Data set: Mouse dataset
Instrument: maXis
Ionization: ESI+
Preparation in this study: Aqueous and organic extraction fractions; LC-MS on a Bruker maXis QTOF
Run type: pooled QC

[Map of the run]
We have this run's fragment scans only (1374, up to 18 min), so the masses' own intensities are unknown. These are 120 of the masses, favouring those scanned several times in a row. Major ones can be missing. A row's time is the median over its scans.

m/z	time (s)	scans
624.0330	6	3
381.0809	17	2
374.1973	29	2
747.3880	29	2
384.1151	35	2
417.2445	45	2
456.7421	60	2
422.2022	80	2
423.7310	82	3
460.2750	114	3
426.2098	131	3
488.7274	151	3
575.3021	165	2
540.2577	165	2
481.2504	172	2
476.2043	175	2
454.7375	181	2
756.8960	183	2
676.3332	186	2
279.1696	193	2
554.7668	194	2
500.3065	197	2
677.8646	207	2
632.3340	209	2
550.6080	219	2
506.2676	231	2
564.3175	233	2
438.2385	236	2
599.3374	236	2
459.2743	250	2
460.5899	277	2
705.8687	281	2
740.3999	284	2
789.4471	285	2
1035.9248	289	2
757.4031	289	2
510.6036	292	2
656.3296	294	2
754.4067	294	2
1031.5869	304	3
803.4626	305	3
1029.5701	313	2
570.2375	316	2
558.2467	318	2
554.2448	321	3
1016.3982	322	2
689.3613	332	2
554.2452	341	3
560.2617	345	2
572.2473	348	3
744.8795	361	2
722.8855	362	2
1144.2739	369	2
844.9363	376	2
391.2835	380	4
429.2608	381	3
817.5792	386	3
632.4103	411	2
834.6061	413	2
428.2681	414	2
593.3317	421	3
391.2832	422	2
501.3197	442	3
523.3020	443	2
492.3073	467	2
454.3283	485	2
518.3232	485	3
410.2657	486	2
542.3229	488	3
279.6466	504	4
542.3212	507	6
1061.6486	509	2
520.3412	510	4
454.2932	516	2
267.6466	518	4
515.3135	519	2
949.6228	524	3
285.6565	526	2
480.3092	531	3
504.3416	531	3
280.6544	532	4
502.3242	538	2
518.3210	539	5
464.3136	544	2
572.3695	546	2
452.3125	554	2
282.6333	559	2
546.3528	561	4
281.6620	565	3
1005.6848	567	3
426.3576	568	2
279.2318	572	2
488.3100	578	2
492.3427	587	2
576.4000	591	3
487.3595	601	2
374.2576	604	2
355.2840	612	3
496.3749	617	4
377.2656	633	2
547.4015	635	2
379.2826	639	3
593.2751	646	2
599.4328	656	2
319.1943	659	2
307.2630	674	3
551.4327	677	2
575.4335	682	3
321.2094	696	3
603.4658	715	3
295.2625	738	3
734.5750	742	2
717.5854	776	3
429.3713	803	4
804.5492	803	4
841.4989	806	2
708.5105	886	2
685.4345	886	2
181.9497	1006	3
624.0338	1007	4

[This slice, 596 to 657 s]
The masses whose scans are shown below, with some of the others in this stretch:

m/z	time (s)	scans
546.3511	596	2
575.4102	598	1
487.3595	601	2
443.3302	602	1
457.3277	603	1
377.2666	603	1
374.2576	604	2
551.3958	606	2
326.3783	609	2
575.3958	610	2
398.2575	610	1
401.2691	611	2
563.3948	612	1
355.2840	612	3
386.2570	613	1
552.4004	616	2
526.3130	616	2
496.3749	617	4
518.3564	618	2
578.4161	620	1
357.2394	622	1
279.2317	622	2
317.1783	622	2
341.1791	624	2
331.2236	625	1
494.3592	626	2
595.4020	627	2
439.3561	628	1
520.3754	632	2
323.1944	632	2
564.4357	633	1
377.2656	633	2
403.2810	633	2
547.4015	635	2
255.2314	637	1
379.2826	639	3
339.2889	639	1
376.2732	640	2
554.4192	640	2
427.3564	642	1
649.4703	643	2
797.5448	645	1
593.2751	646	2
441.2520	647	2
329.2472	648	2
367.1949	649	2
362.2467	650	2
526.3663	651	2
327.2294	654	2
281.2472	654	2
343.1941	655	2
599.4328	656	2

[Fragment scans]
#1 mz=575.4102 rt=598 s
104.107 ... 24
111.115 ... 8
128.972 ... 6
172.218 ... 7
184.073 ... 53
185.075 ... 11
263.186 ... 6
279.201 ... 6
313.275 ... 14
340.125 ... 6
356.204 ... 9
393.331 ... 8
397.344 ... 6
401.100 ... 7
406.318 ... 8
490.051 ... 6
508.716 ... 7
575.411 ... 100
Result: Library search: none. Formula: undetermined. Low-mass fragments fit 104.107 C5H14NO+. Possible markers: 104.107 (choline).

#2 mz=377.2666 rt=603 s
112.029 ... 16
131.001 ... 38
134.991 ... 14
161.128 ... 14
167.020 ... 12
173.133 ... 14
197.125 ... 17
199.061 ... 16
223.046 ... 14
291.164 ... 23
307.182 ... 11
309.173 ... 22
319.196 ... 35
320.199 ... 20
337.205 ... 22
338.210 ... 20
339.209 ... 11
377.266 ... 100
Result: Tentative composition C23H37O4+. A better scan would help confirm this. Much of the strong signal is not assigned to this ion.

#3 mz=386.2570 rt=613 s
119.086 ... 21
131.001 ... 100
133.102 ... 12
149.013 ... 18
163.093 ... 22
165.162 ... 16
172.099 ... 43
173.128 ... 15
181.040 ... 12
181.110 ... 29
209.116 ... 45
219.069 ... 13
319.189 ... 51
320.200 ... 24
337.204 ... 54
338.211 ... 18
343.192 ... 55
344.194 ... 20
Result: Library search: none. Formula: undetermined. Low-mass fragments fit 133.102 C10H13+, 119.086 C9H11+.

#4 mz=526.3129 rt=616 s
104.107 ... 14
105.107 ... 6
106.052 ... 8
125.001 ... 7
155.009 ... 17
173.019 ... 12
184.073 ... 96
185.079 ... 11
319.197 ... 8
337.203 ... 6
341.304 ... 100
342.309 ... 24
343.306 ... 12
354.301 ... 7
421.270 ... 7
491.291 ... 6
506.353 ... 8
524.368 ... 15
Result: Tentatively the lipid LPS 18:0 (C24H48NO9P, [M+H]+). Estimated probability 0.56.
Assigned peaks:
- 104.107 = C5H14NO+
- 125.001 = C2H6O4P+
- 184.073 = C5H15NO4P+
- 341.304 = C21H41O3+
- 354.301 = C21H40NO3+
- 421.270 = C21H42O6P+

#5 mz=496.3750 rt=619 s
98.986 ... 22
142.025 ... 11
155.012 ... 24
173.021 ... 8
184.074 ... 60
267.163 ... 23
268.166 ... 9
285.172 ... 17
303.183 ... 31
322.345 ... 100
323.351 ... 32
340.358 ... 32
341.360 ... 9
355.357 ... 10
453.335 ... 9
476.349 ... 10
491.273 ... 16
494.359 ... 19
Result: Tentative composition C25H55NO6P+. Estimated probability 0.78.
Assigned peaks:
- 173.021 = C3H10O6P+
- 184.074 = C5H15NO4P+
- 322.345 = C22H44N+
- 340.358 = C22H46NO+
- 355.357 = C23H47O2+
- 453.335 = C23H50O6P+

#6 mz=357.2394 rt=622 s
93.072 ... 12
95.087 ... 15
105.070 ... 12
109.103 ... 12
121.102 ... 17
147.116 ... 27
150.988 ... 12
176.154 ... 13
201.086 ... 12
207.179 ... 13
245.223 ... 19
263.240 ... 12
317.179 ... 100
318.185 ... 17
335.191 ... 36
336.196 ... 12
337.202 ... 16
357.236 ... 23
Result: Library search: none. Formula: undetermined. Low-mass fragments fit 121.102 C9H13+, 105.070 C8H9+, 95.087 C7H11+.

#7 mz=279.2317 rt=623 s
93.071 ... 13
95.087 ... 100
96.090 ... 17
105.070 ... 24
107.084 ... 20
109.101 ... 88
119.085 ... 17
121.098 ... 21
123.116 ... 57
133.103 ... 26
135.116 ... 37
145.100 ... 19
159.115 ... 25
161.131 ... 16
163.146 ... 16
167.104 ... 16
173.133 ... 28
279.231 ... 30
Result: Tentatively the lipid FA 18:3 (C18H30O2, [M+H]+). Estimated probability 0.52.
Assigned peaks:
- 93.071 = C7H9+
- 95.087 = C7H11+
- 105.070 = C8H9+
- 107.084 = C8H11+
- 109.101 = C8H13+
- 119.085 = C9H11+
- 123.116 = C9H15+
- 135.116 = C10H15+
- 145.100 = C11H13+
- 161.131 = C12H17+
- 279.231 = C18H31O2+ (precursor)

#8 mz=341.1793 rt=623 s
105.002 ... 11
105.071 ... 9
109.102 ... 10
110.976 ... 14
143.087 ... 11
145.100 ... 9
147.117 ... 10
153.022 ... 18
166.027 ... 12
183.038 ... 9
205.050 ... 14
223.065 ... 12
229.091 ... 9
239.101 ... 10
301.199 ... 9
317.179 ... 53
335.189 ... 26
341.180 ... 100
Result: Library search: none. Formula: undetermined. Low-mass fragments fit 147.117 C11H15+, 109.102 C8H13+, 105.071 C8H9+.

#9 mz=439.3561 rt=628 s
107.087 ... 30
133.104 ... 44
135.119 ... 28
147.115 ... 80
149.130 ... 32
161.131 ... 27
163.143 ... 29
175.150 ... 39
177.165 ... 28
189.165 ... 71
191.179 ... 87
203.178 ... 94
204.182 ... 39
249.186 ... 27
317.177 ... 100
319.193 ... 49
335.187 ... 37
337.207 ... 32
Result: Composition C30H47O2+; not identified further. Much of the strong signal is not assigned to this ion.

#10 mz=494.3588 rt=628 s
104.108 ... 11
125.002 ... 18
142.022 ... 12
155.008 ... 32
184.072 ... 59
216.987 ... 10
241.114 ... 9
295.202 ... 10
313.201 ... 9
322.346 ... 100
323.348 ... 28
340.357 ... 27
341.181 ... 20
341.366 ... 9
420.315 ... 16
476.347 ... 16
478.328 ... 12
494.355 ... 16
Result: Composition C25H53NO6P+; not identified further.

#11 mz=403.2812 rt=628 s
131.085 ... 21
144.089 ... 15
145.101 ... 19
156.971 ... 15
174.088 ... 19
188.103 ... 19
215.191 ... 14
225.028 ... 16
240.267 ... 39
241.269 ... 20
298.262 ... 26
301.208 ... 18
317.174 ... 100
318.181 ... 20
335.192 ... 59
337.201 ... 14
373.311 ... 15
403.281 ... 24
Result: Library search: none. Formula: undetermined. Low-mass fragments fit 145.101 C11H13+.

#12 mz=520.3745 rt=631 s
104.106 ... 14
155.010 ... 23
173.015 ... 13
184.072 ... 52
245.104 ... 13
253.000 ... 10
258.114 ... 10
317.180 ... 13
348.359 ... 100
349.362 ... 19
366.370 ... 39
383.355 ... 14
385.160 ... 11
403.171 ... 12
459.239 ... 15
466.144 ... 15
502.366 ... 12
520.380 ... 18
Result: Tentative composition C27H55NO6P+.

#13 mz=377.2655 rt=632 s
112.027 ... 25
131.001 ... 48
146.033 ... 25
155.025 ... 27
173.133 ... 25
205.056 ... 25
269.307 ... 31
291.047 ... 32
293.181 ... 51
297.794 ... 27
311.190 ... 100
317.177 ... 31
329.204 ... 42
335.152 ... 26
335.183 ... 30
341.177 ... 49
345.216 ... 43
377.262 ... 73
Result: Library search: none. Formula: undetermined. Low-mass fragments fit 173.133 C13H17+.

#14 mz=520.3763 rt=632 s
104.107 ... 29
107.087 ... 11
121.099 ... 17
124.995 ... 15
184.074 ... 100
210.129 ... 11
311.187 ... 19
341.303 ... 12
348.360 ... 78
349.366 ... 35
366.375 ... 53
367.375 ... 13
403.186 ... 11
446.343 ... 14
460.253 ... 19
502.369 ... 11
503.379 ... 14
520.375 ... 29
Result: Tentative composition C27H55NO6P+. Estimated probability 0.62. Likely class: Glycerophospholipids.
Assigned peaks:
- 104.107 = C5H14NO+
- 107.087 = C8H11+
- 184.074 = C5H15NO4P+
- 210.129 = C15H16N+
- 341.303 = C21H41O3+
- 348.360 = C24H46N+
- 366.375 = C24H48NO+
- 446.343 = C24H49NO4P+
- 502.369 = C27H53NO5P+
- 520.375 = C27H55NO6P+ (precursor)

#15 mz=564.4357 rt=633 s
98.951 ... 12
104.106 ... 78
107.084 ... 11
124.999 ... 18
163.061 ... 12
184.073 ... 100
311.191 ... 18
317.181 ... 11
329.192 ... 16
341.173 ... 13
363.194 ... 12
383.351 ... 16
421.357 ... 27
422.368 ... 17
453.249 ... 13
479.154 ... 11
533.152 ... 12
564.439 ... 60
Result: Tentatively the lipid LPC O-22:1 (C30H62NO6P, [M+H]+).

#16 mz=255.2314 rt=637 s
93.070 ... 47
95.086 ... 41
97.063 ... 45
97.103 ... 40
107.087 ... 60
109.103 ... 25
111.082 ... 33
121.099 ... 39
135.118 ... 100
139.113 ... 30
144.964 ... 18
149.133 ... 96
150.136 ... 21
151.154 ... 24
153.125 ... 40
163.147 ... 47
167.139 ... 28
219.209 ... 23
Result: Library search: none. Ranked ion formulas (unconfirmed): C16H31O2+ 0.76. Assuming C16H31O2+: fragments: 219.209 C16H27+, 139.113 C9H15O+, 135.118 C10H15+, 111.082 C7H11O+, 107.087 C8H11+, 95.086 C7H11+, 93.070 C7H9+. Mass differences fit 2 H2O to 219.209.

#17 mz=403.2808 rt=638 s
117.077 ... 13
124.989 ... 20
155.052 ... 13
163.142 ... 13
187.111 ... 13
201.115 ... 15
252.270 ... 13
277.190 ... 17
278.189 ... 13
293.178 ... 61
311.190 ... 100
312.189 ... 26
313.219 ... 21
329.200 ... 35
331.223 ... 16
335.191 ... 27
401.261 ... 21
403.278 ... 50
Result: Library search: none. Formula: undetermined.

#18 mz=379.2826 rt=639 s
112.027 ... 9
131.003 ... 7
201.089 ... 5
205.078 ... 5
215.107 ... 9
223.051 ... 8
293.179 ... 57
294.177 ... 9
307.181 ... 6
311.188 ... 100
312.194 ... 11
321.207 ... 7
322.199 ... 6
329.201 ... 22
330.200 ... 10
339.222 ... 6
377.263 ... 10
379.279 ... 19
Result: Tentative composition C23H39O4+. A better scan would help confirm this. Much of the strong signal is not assigned to this ion.

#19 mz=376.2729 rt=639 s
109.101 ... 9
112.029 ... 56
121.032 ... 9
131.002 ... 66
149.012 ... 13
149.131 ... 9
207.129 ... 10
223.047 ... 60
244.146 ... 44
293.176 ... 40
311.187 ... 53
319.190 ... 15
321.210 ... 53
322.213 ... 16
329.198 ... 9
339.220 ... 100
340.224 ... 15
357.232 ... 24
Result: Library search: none. Formula: undetermined. Low-mass fragments fit 109.101 C8H13+.

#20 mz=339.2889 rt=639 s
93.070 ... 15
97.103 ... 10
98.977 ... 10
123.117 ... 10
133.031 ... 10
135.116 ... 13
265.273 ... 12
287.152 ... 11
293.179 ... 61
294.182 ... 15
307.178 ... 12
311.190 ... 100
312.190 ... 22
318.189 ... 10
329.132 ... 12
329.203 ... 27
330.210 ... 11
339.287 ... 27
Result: Composition C21H39O3+; not identified further. A better scan would help confirm this. Much of the strong signal is not assigned to this ion.

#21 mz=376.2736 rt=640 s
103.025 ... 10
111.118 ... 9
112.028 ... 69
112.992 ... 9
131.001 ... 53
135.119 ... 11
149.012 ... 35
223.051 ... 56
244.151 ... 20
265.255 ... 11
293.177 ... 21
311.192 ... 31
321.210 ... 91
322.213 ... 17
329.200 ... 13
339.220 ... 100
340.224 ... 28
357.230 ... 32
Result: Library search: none. Formula: undetermined. Low-mass fragments fit 111.118 C8H15+.

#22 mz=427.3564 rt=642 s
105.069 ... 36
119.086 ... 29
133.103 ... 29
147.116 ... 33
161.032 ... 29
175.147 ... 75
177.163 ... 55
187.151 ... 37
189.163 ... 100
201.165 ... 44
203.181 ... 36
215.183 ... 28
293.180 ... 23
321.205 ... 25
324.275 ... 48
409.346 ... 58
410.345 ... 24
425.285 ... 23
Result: Composition C29H47O2+; not identified further.

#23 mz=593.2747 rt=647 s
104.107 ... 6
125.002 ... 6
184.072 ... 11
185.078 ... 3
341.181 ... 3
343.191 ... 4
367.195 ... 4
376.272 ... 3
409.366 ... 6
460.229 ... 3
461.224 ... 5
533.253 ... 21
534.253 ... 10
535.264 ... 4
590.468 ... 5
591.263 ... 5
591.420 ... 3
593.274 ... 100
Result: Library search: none. Formula: undetermined. Mass differences fit C2H4O2 to 533.253. Low-mass fragments fit 104.107 C5H14NO+. Possible markers: 104.107 (choline).

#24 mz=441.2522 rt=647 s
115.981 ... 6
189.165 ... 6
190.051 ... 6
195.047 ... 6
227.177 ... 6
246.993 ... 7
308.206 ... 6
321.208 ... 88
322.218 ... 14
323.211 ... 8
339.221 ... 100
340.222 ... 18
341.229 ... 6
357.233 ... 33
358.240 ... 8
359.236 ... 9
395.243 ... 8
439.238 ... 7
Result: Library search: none. Ranked ion formulas (unconfirmed): C21H37N4O4S+ 0.22.

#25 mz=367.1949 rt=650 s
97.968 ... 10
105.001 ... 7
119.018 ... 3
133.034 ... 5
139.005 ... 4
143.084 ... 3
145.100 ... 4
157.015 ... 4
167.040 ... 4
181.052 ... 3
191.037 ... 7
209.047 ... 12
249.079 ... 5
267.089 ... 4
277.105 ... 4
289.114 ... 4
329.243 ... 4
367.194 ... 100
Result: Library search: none. Formula: undetermined.

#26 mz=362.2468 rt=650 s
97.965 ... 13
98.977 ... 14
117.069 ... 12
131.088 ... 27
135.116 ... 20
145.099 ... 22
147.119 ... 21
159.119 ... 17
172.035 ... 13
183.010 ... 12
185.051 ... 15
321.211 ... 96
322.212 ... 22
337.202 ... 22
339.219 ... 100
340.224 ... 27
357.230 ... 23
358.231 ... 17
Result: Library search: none. Formula: undetermined.

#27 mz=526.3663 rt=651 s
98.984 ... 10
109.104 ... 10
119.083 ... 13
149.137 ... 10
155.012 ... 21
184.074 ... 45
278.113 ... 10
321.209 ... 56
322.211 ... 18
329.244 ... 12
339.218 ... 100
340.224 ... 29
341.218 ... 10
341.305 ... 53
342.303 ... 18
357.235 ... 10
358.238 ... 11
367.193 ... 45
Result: Tentative composition C26H57NO5PS+. A better scan would help confirm this.

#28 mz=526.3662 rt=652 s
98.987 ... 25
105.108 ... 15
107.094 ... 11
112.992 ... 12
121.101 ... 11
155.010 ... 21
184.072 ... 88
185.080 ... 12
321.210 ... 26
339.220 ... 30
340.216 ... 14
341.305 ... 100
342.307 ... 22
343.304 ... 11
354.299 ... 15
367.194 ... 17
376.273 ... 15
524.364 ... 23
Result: Ion C26H57NO5PS+, likely [M+H]+ of C26H56NO5PS; structure open.

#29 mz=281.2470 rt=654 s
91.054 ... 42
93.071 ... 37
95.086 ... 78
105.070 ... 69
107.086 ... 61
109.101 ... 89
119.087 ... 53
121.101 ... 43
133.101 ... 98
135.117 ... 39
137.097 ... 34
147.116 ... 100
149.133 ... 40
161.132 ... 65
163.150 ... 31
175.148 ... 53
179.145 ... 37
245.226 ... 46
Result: Ion C18H33O2+, likely [M+H]+ of C18H32O2; structure open. Estimated probability 0.81.
Assigned peaks:
- 91.054 = C7H7+
- 95.086 = C7H11+
- 105.070 = C8H9+
- 107.086 = C8H11+
- 109.101 = C8H13+
- 119.087 = C9H11+
- 121.101 = C9H13+
- 133.101 = C10H13+
- 135.117 = C10H15+
- 137.097 = C9H13O+
- 147.116 = C11H15+
- 149.133 = C11H17+
- 245.226 = C18H29+

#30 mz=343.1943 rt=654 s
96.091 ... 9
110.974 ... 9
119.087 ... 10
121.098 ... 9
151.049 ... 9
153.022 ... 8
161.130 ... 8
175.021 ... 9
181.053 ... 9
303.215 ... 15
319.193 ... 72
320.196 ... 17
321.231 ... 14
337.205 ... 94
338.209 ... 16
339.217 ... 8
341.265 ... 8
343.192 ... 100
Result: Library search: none. Formula: undetermined. Low-mass fragments fit 119.087 C9H11+.

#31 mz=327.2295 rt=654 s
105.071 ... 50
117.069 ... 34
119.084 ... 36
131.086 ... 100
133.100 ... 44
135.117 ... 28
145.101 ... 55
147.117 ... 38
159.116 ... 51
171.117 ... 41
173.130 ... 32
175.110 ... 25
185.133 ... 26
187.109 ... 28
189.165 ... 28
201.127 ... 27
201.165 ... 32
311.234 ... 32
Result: Tentative composition C20H32NaO2+. A better scan would help confirm this. Estimated probability 0.76.
Assigned peaks:
- 105.071 = C8H9+
- 117.069 = C9H9+
- 131.086 = C10H11+
- 133.100 = C10H13+
- 135.117 = C10H15+
- 145.101 = C11H13+
- 147.117 = C11H15+
- 171.117 = C13H15+
- 175.110 = C10H16NaO+
- 185.133 = C14H17+
- 187.109 = C11H16NaO+
- 189.165 = C14H21+
- 201.127 = C14H17O+
- 201.165 = C15H21+

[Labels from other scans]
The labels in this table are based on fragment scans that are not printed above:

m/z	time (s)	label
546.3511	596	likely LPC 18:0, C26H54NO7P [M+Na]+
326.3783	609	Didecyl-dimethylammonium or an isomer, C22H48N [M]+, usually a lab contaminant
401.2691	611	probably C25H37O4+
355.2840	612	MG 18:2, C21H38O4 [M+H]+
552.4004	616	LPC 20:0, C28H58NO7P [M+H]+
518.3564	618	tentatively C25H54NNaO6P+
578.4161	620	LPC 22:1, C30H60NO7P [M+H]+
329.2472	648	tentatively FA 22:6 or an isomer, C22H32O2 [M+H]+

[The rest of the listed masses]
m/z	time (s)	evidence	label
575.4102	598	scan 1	unlabelled
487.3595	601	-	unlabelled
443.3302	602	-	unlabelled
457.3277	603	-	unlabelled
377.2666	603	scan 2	tentatively C23H37O4+ (the spectrum may be mixed)
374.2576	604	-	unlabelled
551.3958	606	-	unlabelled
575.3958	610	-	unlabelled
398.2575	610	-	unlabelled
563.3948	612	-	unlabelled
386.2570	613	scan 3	unlabelled
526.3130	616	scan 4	tentatively LPS 18:0, C24H48NO9P [M+H]+
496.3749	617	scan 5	tentatively C25H55NO6P+
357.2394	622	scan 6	unlabelled
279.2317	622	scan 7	tentatively FA 18:3, C18H30O2 [M+H]+
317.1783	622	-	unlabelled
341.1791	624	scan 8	unlabelled
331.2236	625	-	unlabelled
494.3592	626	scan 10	probably C25H53NO6P+
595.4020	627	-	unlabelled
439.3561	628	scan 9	probably C30H47O2+ (the spectrum may be mixed)
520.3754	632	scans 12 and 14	tentatively C27H55NO6P+
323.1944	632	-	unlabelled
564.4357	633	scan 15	tentatively LPC O-22:1, C30H62NO6P [M+H]+
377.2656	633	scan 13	unlabelled
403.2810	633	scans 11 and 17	unlabelled
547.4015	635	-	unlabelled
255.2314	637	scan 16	unlabelled
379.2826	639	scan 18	tentatively C23H39O4+ (the spectrum may be mixed)
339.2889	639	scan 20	probably C21H39O3+ (the spectrum may be mixed)
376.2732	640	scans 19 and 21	unlabelled
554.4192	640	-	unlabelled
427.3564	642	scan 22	probably C29H47O2+
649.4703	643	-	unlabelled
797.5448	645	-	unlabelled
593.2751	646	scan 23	unlabelled
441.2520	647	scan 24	unlabelled
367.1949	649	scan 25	unlabelled
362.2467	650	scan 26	unlabelled
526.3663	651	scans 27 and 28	probably C26H56NO5PS [M+H]+
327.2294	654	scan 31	tentatively C20H32NaO2+
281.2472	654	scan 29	probably C18H32O2 [M+H]+
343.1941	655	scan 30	unlabelled
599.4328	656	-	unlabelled